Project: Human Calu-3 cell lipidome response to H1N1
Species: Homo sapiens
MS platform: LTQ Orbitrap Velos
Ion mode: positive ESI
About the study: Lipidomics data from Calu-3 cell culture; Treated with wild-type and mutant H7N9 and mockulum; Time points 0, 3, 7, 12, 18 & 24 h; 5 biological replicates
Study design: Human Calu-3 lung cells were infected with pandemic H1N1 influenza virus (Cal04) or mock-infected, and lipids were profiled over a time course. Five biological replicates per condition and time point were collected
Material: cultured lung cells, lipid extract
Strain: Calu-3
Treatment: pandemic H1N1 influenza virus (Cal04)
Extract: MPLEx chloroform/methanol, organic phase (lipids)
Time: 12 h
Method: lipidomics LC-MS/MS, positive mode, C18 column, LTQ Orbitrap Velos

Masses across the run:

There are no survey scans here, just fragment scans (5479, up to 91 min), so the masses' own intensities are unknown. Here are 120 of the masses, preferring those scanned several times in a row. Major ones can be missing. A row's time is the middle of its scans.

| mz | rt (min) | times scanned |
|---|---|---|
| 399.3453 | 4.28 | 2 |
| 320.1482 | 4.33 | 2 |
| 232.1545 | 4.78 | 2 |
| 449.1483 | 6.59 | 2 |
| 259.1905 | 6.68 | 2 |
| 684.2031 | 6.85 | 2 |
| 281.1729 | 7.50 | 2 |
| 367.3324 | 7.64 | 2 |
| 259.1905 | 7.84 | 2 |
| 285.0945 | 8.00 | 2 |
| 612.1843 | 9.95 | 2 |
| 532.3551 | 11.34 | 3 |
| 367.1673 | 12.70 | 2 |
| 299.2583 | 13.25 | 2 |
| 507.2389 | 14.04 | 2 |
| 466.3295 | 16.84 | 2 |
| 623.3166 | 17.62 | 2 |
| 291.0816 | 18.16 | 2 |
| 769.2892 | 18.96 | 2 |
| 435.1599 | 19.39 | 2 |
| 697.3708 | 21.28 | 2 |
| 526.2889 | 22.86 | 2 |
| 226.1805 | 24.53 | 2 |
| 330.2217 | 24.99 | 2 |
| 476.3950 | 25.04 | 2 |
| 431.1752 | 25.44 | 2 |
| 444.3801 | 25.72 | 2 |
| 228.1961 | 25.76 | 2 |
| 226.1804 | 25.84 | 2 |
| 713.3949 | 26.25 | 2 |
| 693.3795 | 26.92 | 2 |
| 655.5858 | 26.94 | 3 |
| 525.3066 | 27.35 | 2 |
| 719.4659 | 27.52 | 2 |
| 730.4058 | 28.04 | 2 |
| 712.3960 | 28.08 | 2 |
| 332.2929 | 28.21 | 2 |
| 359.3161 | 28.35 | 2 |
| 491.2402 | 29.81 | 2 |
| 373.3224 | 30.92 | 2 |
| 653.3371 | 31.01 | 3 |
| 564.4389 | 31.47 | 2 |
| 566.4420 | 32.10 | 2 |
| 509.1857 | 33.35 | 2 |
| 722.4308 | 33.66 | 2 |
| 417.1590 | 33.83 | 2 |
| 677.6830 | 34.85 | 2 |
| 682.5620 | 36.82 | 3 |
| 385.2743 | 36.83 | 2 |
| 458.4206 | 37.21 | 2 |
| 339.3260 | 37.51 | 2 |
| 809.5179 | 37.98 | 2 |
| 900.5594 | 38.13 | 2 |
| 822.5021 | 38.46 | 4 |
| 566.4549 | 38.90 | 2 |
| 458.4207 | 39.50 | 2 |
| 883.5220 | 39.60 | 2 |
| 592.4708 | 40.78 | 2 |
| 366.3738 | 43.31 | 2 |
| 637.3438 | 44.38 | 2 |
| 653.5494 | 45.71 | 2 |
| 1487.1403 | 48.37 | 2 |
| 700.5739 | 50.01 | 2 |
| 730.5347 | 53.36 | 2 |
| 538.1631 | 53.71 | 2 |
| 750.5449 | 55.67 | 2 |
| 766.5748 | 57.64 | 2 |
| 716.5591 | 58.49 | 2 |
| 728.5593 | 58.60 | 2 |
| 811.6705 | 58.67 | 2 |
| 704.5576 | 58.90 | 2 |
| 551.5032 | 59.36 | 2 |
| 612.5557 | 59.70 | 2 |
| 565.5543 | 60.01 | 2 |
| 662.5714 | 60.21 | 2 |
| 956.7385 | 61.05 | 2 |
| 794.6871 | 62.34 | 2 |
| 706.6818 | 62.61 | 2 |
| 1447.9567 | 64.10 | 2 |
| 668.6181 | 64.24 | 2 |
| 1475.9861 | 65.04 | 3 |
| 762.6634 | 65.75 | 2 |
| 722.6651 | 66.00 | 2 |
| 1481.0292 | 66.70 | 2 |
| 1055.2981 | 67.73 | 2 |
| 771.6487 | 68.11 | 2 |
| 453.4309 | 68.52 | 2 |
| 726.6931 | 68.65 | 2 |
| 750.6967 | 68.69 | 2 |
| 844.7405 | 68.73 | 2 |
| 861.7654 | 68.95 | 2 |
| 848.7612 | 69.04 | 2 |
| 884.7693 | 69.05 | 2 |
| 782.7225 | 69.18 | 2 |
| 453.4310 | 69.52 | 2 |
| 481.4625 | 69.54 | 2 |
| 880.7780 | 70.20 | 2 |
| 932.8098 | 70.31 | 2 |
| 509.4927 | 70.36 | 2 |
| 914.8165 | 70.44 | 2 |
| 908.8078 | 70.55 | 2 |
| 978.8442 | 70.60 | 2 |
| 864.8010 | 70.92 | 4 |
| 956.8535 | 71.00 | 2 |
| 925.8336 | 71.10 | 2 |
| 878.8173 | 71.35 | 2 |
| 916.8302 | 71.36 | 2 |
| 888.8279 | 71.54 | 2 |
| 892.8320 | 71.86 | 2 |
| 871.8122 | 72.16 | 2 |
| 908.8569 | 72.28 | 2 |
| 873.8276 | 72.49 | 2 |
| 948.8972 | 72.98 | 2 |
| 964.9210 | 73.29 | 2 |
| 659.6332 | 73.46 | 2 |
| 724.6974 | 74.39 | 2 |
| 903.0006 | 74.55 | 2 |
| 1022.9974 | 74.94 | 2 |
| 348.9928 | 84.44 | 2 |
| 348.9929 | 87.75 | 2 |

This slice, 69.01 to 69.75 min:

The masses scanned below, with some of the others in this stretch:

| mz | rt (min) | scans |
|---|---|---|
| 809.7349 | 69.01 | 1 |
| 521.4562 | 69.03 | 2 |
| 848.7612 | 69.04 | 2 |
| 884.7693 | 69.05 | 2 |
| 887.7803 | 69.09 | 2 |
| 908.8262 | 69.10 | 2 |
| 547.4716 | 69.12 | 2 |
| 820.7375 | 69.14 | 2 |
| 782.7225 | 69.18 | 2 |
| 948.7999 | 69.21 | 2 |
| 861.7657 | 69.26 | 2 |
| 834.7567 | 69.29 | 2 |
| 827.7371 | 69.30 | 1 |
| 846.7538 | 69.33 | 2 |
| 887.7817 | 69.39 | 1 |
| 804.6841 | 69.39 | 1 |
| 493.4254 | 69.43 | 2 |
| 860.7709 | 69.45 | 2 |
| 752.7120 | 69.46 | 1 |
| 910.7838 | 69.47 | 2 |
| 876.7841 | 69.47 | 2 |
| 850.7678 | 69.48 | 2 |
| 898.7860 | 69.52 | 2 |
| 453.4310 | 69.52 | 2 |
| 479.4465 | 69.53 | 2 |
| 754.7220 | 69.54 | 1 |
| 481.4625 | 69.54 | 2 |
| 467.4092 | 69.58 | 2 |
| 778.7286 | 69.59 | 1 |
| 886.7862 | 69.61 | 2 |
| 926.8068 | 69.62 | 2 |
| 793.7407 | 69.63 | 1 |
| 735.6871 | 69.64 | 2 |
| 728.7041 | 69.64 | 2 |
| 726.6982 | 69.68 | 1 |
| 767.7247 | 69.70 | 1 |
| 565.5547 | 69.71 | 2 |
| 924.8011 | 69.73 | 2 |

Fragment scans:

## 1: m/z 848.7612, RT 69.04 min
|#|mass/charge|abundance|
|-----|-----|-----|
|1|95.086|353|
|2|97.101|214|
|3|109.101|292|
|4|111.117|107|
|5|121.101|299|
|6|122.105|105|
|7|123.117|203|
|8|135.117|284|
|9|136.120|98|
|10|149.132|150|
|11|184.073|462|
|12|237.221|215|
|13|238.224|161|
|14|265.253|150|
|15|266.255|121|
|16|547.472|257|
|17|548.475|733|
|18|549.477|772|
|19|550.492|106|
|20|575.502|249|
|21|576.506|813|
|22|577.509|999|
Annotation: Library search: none. No confident formula. Low-mass fragments fit 149.132 C11H17+, 135.117 C10H15+, 123.117 C9H15+, 121.101 C9H13+, 111.117 C8H15+, 109.101 C8H13+, 97.101 C7H13+, 95.086 C7H11+.

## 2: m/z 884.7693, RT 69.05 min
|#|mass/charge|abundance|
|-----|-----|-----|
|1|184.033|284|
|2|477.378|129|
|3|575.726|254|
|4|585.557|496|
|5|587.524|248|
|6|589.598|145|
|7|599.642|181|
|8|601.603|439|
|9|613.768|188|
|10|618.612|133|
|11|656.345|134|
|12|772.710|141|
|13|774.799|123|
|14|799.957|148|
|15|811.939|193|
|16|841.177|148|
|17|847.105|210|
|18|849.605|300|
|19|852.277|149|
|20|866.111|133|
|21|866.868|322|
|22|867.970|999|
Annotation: Ion formula probably C56H102NO6+.

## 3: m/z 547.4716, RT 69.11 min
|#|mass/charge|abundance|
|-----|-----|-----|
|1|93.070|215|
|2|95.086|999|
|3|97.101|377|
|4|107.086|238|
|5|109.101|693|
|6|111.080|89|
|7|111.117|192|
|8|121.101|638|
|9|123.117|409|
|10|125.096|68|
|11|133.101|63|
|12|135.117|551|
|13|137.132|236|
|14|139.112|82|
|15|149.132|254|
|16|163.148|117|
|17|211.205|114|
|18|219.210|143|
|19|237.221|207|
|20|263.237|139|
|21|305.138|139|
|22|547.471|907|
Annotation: C35H63O4+; most likely C35H64O5 as [M+H-H2O]+. No structure assigned. Likely class: Glycerolipids.
Fragment ions: m/z 93.070 C7H9+; m/z 95.086 C7H11+; m/z 97.101 C7H13+; m/z 107.086 C8H11+; m/z 109.101 C8H13+; m/z 111.080 C7H11O+; m/z 111.117 C8H15+; m/z 121.101 C9H13+; m/z 123.117 C9H15+; m/z 125.096 C8H13O+; m/z 133.101 C10H13+; m/z 135.117 C10H15+; m/z 137.132 C10H17+; m/z 139.112 C9H15O+; m/z 149.132 C11H17+; m/z 163.148 C12H19+; m/z 211.205 C14H27O+; m/z 219.210 C16H27+; m/z 237.221 C16H29O+; m/z 263.237 C18H31O+; m/z 547.471 C35H63O4+ (precursor)

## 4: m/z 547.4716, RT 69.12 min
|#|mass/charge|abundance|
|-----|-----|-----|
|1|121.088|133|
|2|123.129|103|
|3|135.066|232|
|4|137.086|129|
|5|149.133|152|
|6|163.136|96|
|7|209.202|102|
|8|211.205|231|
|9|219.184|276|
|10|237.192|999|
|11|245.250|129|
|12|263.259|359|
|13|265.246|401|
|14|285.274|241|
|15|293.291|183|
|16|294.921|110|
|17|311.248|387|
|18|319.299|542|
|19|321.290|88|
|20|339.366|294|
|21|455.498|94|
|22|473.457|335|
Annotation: Composition C35H63O4+; not identified further. A better scan would help confirm this.

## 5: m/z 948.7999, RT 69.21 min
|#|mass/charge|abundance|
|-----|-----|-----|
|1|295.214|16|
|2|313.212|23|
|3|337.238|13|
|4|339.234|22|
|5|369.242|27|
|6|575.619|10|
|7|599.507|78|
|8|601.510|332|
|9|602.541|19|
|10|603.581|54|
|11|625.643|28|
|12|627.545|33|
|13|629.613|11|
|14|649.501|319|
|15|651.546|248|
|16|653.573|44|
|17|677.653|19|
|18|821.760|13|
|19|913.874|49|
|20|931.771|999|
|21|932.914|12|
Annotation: Composition C61H106NO6+; not identified further.
Fragment ions: m/z 601.510 C38H67NO4+•; m/z 651.546 C39H73NO6+•; m/z 653.573 C40H77O6+; m/z 931.771 C61H103O6+ (loss of NH3)

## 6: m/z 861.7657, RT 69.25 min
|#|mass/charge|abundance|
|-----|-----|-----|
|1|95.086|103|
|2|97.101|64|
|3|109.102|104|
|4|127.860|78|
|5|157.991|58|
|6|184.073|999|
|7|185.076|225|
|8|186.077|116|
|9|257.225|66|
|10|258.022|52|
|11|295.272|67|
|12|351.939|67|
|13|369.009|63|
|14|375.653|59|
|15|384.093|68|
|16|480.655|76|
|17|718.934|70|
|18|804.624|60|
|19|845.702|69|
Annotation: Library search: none. No confident formula. Low-mass fragments fit 109.102 C8H13+, 97.101 C7H13+, 95.086 C7H11+.

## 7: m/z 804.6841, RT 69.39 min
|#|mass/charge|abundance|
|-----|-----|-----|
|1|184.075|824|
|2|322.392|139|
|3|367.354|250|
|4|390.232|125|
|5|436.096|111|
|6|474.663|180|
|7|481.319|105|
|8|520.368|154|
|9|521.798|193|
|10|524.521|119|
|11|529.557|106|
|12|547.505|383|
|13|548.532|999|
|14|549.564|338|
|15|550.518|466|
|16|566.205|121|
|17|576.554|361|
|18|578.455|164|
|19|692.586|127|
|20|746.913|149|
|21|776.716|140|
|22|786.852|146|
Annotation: ether phosphatidylcholine; PC O-38:0; C46H94NO7P; [M+H]+.
Fragment ions: m/z 550.518 C35H68NO3+; m/z 578.455 C31H65NO6P+; m/z 692.586 C43H81O4P+•

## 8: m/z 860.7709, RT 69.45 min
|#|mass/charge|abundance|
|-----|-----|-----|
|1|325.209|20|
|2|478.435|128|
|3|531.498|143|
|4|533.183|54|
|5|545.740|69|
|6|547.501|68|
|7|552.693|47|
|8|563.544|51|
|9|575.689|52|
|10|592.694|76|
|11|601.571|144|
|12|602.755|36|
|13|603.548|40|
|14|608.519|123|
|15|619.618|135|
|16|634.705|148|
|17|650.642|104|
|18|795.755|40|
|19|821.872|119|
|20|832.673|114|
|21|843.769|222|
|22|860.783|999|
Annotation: Ion formula probably C54H102NO6+.

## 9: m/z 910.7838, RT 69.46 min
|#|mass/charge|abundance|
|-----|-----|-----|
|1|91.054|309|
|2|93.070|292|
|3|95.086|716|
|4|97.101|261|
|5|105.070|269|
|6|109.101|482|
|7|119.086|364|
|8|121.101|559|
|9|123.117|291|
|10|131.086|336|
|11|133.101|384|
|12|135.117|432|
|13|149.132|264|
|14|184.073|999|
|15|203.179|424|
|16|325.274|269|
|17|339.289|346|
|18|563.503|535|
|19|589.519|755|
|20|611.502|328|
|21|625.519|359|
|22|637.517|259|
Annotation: Level 3: TG 55:6 | C58H100O6 | [M+NH4]+.
Fragment ions: m/z 91.054 C7H7+; m/z 93.070 C7H9+; m/z 95.086 C7H11+; m/z 97.101 C7H13+; m/z 105.070 C8H9+; m/z 109.101 C8H13+; m/z 119.086 C9H11+; m/z 121.101 C9H13+; m/z 123.117 C9H15+; m/z 131.086 C10H11+; m/z 133.101 C10H13+; m/z 135.117 C10H15+; m/z 149.132 C11H17+; m/z 203.179 C15H23+; m/z 325.274 C20H37O3+; m/z 339.289 C21H39O3+; m/z 563.503 C36H67O4+; m/z 589.519 C38H69O4+; m/z 611.502 C40H67O4+; m/z 625.519 C41H69O4+; m/z 637.517 C42H69O4+

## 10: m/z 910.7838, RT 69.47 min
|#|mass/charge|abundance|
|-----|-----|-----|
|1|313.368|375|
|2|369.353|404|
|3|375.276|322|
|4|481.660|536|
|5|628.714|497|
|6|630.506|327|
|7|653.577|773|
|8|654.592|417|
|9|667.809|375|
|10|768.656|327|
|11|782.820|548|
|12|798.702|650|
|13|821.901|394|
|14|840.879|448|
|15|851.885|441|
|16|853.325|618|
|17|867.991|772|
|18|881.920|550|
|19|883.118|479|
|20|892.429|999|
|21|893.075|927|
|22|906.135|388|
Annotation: Ion formula probably C58H104NO6+.

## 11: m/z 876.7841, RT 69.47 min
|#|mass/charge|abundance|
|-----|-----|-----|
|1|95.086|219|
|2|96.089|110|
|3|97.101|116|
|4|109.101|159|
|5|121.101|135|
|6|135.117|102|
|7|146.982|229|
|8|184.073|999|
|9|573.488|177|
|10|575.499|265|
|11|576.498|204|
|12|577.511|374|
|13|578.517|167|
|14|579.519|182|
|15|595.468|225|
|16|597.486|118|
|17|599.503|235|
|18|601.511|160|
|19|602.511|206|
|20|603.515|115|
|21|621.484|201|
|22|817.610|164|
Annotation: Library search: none. No confident formula. Low-mass fragments fit 135.117 C10H15+, 121.101 C9H13+, 109.101 C8H13+, 97.101 C7H13+, 95.086 C7H11+.

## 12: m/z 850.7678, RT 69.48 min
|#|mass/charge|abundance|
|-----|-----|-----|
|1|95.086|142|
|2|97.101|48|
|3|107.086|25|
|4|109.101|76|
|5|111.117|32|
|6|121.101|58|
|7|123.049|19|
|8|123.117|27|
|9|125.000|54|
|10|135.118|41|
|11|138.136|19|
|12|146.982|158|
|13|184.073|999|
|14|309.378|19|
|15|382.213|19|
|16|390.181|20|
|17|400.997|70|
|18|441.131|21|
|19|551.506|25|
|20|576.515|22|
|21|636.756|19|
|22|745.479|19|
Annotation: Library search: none. No confident formula. Low-mass fragments fit 121.101 C9H13+, 109.101 C8H13+, 95.086 C7H11+.

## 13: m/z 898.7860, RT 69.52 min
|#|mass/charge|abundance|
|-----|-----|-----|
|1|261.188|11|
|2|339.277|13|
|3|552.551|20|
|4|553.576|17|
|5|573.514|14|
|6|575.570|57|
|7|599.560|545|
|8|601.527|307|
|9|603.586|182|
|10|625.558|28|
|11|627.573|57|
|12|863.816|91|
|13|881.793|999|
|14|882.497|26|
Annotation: Composition C57H104NO6+; not identified further.
Fragment ions: m/z 599.560 C37H75O5+; m/z 603.586 C44H75+; m/z 627.573 C42H75O3+

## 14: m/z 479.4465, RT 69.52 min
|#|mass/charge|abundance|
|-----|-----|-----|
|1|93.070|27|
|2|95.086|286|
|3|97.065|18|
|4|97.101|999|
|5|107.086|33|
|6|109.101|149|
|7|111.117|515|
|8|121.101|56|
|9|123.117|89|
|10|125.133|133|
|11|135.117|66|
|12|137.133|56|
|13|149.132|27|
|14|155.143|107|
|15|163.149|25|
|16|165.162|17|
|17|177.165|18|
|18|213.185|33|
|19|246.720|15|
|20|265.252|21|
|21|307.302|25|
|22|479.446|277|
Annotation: Ion formula probably C31H59O3+.
Fragment ions: m/z 95.086 C7H11+; m/z 97.101 C7H13+; m/z 109.101 C8H13+; m/z 111.117 C8H15+; m/z 121.101 C9H13+; m/z 123.117 C9H15+; m/z 125.133 C9H17+; m/z 135.117 C10H15+; m/z 137.133 C10H17+; m/z 155.143 C10H19O+; m/z 479.446 C31H59O3+ (precursor)

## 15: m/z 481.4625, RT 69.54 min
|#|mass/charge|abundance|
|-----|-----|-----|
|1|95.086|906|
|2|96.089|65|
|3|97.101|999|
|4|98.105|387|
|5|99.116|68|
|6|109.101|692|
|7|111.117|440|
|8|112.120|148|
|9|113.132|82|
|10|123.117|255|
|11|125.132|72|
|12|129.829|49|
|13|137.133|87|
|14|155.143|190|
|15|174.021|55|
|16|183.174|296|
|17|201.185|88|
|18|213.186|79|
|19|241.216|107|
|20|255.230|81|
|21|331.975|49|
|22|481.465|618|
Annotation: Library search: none. Candidate ion formulas, none certain: C31H61O3+ 0.79. Top candidate: [M+H]+ of C31H60O3. If C31H61O3+: assigned product ions: 255.230 C16H31O2+, 241.216 C15H29O2+, 213.186 C13H25O2+, 201.185 C12H25O2+, 183.174 C12H23O+, 155.143 C10H19O+, 137.133 C10H17+, 125.132 C9H17+, 123.117 C9H15+, 113.132 C8H17+, 111.117 C8H15+, 109.101 C8H13+, 99.116 C7H15+, 97.101 C7H13+, 95.086 C7H11+.

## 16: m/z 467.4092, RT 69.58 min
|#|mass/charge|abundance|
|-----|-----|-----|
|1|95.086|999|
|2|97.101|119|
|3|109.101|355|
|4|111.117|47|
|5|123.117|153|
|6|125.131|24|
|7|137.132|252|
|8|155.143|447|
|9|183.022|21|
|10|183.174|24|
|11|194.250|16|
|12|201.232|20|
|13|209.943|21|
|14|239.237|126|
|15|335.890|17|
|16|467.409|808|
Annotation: Ion formula probably C29H55O4+.
Fragment ions: m/z 95.086 C7H11+; m/z 97.101 C7H13+; m/z 109.101 C8H13+; m/z 111.117 C8H15+; m/z 123.117 C9H15+; m/z 137.132 C10H17+; m/z 155.143 C10H19O+; m/z 239.237 C16H31O+; m/z 467.409 C29H55O4+ (precursor)

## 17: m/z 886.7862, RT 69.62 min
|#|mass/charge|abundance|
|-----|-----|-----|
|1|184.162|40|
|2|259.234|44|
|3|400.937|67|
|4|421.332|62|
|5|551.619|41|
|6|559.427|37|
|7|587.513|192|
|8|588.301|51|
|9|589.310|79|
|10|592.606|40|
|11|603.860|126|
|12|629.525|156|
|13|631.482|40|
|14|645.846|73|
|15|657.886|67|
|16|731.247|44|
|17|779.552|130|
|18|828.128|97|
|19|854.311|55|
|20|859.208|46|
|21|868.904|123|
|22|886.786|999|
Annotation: Ion formula probably C56H104NO6+.

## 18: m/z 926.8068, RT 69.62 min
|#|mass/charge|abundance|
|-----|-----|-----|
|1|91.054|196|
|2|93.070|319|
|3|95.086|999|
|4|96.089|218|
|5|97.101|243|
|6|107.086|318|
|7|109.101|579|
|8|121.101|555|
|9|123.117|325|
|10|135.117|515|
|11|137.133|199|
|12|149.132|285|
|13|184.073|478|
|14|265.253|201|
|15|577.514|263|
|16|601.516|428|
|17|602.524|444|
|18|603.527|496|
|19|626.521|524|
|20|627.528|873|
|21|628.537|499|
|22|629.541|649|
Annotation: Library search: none. No confident formula. Low-mass fragments fit 149.132 C11H17+, 137.133 C10H17+, 135.117 C10H15+, 123.117 C9H15+, 121.101 C9H13+, 109.101 C8H13+, 107.086 C8H11+, 97.101 C7H13+, 95.086 C7H11+, 93.070 C7H9+, 91.054 C7H7+. Commonly read as 91.054 (benzyl or tropylium), though other structures fit.

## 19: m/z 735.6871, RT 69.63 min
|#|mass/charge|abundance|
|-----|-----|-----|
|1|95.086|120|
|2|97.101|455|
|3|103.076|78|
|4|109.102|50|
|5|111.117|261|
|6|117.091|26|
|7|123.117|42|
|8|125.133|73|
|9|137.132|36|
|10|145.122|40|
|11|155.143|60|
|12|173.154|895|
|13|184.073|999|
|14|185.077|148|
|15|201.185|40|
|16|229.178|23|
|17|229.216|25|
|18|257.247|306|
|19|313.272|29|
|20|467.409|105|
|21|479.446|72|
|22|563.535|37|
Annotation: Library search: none. No confident formula. Low-mass fragments fit 125.133 C9H17+, 111.117 C8H15+, 103.076 C5H11O2+, 97.101 C7H13+, 95.086 C7H11+.

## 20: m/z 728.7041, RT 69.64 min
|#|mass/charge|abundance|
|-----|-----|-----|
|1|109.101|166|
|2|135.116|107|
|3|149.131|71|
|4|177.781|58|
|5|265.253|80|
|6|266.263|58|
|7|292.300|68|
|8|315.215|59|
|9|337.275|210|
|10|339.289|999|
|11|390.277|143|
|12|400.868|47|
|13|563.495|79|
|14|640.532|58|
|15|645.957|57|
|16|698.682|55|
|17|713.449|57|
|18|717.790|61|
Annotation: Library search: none. Candidate ion formulas, none certain: C47H90N3O2+ 0.38. Low-mass fragments fit 135.116 C10H15+, 109.101 C8H13+.

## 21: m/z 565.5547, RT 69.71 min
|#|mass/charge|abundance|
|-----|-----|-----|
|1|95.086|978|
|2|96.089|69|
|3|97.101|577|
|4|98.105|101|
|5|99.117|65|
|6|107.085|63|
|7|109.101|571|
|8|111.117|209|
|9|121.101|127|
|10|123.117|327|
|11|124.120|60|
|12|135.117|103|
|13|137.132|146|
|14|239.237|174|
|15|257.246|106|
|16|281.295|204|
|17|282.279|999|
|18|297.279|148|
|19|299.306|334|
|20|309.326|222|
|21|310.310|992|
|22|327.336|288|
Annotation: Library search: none. No confident formula. Low-mass fragments fit 137.132 C10H17+, 135.117 C10H15+, 123.117 C9H15+, 121.101 C9H13+, 111.117 C8H15+, 109.101 C8H13+, 107.085 C8H11+, 99.117 C7H15+, 97.101 C7H13+, 95.086 C7H11+.

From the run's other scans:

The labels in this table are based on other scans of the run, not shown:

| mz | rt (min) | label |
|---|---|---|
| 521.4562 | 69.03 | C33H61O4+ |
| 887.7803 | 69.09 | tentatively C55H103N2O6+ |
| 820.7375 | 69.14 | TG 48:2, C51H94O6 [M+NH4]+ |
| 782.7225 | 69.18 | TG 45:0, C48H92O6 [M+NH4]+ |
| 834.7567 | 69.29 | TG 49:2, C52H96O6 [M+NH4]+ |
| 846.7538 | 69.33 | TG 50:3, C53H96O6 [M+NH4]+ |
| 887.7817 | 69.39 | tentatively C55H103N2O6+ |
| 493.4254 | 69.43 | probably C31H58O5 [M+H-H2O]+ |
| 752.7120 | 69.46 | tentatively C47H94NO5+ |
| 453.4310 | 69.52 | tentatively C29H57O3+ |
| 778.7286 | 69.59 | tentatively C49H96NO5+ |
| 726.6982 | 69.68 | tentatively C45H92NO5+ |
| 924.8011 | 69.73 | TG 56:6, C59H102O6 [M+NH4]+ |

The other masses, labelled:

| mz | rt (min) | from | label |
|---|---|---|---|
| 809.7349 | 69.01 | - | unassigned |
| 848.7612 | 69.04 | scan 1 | unassigned |
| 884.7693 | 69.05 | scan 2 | tentatively C56H102NO6+ |
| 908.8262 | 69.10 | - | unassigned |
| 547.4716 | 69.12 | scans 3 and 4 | probably C35H64O5 [M+H-H2O]+ |
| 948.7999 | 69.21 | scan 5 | C61H106NO6+ |
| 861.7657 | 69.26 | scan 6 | unassigned |
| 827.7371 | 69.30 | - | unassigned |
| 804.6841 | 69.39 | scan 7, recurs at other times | PC O-38:0, C46H94NO7P [M+H]+ (perhaps background, or a peak's tail) |
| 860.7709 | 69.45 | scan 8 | tentatively C54H102NO6+ |
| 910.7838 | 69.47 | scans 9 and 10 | TG 55:6, C58H100O6 [M+NH4]+ |
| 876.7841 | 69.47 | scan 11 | unassigned |
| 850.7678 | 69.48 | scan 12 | unassigned |
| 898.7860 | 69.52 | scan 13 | C57H104NO6+ |
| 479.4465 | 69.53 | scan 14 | tentatively C31H59O3+ |
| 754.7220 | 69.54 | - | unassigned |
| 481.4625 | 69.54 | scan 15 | unassigned |
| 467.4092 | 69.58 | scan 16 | tentatively C29H55O4+ |
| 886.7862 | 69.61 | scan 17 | tentatively C56H104NO6+ |
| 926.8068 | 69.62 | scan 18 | unassigned |
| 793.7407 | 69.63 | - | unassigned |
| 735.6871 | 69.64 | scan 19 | unassigned |
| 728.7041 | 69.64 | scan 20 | unassigned |
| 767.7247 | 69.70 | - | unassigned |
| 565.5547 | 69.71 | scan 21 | unassigned |